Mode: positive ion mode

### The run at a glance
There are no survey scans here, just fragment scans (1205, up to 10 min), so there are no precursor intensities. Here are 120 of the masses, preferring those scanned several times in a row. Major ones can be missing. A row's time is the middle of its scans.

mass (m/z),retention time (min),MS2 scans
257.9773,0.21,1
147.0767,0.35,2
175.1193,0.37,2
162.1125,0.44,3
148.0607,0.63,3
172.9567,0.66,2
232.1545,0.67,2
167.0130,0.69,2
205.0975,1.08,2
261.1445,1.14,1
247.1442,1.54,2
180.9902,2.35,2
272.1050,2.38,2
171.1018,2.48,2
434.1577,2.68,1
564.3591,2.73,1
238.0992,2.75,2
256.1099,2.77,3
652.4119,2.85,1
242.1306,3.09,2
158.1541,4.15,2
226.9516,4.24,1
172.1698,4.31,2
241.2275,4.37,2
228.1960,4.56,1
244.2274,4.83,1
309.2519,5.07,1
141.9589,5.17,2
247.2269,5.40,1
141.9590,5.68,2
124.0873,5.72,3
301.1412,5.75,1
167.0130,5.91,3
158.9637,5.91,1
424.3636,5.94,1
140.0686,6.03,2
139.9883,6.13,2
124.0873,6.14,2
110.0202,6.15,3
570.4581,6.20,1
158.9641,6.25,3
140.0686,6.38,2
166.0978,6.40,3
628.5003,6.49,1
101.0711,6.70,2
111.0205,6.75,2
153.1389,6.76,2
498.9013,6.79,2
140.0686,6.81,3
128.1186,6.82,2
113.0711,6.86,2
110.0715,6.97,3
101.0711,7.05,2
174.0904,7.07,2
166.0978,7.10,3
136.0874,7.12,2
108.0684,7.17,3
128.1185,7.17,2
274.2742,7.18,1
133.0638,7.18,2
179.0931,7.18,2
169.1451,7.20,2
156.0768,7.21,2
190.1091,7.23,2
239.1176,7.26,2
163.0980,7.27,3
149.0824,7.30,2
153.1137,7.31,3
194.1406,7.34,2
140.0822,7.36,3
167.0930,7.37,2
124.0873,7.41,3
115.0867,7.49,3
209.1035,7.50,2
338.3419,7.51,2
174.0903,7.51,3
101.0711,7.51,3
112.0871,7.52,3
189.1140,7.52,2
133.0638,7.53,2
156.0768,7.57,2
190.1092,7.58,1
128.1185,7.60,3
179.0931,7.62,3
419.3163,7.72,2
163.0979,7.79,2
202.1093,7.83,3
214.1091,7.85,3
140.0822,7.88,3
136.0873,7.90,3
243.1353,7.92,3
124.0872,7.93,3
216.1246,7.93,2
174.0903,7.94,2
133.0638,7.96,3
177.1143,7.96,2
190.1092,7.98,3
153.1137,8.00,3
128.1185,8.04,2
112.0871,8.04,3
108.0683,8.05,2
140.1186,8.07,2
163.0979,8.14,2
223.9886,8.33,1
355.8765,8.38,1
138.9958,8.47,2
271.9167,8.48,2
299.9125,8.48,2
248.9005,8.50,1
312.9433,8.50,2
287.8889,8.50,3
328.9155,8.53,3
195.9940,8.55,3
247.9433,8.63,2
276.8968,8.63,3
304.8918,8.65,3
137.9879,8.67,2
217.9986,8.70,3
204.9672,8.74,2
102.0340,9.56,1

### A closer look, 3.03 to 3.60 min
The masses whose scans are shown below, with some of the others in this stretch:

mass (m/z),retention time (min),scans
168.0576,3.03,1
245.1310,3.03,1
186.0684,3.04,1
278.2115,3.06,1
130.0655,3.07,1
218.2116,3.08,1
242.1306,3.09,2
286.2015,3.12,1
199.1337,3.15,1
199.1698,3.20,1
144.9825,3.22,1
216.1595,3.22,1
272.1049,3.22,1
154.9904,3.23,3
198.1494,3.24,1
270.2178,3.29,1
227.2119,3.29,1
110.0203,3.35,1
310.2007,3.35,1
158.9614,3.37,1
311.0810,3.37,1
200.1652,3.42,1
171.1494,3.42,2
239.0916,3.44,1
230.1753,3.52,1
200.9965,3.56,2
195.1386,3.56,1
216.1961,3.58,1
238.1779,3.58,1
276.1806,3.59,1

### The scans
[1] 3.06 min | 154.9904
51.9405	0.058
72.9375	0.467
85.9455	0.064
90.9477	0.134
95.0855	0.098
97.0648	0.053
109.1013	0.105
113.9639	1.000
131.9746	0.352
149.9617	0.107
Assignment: Reads as inorganic or metal-containing ion.

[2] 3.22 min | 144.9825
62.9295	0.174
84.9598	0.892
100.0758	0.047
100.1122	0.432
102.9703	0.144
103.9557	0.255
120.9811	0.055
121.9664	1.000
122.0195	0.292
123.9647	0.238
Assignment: Reads as inorganic or metal-containing ion.

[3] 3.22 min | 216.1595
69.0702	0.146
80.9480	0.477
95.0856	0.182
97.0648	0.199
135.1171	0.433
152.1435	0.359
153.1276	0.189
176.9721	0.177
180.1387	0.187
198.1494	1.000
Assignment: Likely formula C11H21NO3 ([M+H]+, ion C11H22NO3+).
Fragment ions:
  198.1494 = C11H20NO2+ (loss of H2O)
  180.1387 = C11H18NO+ (loss of 2 H2O)
  153.1276 = C10H17O+ (loss of CH5NO2)
  152.1435 = C10H18N+ (loss of CH2O2 + H2O)
  135.1171 = C10H15+
  97.0648 = C6H9O+ (loss of C5H13NO2)
  95.0856 = C7H11+ (loss of C4H11NO3)
  69.0702 = C5H9+ (loss of C6H13NO3)
Chance of each structure for C11H21NO3 [M+H]+:
  11-amino-11-oxoundecanoic acid, NC(=O)CCCCCCCCCC(=O)O (in silico) (0.17)
  not listed (0.83)

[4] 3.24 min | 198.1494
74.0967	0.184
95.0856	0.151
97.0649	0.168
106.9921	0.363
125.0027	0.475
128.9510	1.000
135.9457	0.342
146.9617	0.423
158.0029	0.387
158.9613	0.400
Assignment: Best ion formula, uncertain: C11H20NO2+. This scan alone may not settle the call. Much of the strong signal is not assigned to this ion.

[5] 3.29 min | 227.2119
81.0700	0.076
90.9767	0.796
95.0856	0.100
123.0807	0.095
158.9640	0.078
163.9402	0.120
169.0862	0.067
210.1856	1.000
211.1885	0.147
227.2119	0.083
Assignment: Best ion formula, uncertain: C13H27N2O+.
Fragment ions:
  227.2119 = C13H27N2O+ (precursor)
  210.1856 = C13H24NO+ (loss of NH3)
  123.0807 = C8H11O+
  95.0856 = C7H11+ (loss of C6H16N2O)
  81.0700 = C6H9+ (loss of C7H18N2O)

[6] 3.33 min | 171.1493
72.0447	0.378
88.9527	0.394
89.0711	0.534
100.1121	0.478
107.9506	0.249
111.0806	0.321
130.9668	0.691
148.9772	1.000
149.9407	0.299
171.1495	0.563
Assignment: Best ion formula, uncertain: C9H19N2O+. Much of the strong signal is not assigned to this ion.

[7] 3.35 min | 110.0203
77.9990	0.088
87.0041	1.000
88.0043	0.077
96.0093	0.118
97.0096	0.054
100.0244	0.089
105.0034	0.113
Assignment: Reads as inorganic or metal-containing ion.

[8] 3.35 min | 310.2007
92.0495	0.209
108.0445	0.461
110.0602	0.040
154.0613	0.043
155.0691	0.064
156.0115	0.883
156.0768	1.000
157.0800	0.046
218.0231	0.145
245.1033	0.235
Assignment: Best ion formula, uncertain: C17H28NO4+. This scan alone may not settle the call.

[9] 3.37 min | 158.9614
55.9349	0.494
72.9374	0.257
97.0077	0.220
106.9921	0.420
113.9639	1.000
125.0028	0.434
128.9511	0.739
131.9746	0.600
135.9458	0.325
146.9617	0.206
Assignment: Reads as salt cluster ion.

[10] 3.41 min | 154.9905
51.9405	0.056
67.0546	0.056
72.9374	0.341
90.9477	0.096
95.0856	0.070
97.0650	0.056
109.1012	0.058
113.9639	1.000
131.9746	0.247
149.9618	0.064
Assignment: Likely iron adduct ion: FeC4H7N2O+.

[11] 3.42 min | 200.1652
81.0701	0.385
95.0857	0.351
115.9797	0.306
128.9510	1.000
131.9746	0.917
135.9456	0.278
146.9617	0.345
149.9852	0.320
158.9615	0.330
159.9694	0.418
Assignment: Likely formula C11H18O2 ([M+NH4]+, ion C11H22NO2+). Much of the strong signal is not assigned to this ion.

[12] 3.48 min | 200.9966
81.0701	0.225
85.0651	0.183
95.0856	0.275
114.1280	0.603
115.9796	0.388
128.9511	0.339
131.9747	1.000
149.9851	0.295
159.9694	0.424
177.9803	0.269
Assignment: Reads as inorganic or metal-containing ion. This scan alone may not settle the call.

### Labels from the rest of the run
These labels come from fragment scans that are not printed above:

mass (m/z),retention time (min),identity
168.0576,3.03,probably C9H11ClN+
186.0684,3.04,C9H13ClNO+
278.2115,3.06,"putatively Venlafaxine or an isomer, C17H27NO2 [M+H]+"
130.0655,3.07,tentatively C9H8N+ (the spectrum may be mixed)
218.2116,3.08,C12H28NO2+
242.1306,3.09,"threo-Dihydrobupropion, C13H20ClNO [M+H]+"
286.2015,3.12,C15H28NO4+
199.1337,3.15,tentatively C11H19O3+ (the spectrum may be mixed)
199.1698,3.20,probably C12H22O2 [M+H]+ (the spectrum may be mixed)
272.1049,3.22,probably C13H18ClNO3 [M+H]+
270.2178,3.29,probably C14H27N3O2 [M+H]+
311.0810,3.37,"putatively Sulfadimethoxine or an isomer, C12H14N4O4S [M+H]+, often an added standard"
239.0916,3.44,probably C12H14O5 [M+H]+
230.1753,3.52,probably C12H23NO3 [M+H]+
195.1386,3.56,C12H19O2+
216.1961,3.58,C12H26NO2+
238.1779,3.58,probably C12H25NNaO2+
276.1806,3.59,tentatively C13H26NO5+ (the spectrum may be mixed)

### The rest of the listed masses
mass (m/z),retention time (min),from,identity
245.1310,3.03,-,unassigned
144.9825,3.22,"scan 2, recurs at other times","probably an inorganic or metal-containing ion (perhaps background, or a peak's tail)"
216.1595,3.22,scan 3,probably C11H21NO3 [M+H]+
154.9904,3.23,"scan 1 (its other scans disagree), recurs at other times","probably an inorganic or metal-containing ion (perhaps background, or a peak's tail)"
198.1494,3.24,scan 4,tentatively C11H20NO2+ (the spectrum may be mixed)
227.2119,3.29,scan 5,tentatively C13H27N2O+
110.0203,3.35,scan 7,probably an inorganic or metal-containing ion
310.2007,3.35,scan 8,tentatively C17H28NO4+
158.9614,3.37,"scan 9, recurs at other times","probably a salt cluster ion (perhaps background, or a peak's tail)"
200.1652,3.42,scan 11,probably C11H18O2 [M+NH4]+ (the spectrum may be mixed)
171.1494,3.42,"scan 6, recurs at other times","tentatively C9H19N2O+ (the spectrum may be mixed) (perhaps background, or a peak's tail)"
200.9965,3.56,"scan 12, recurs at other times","probably an inorganic or metal-containing ion (perhaps background, or a peak's tail)"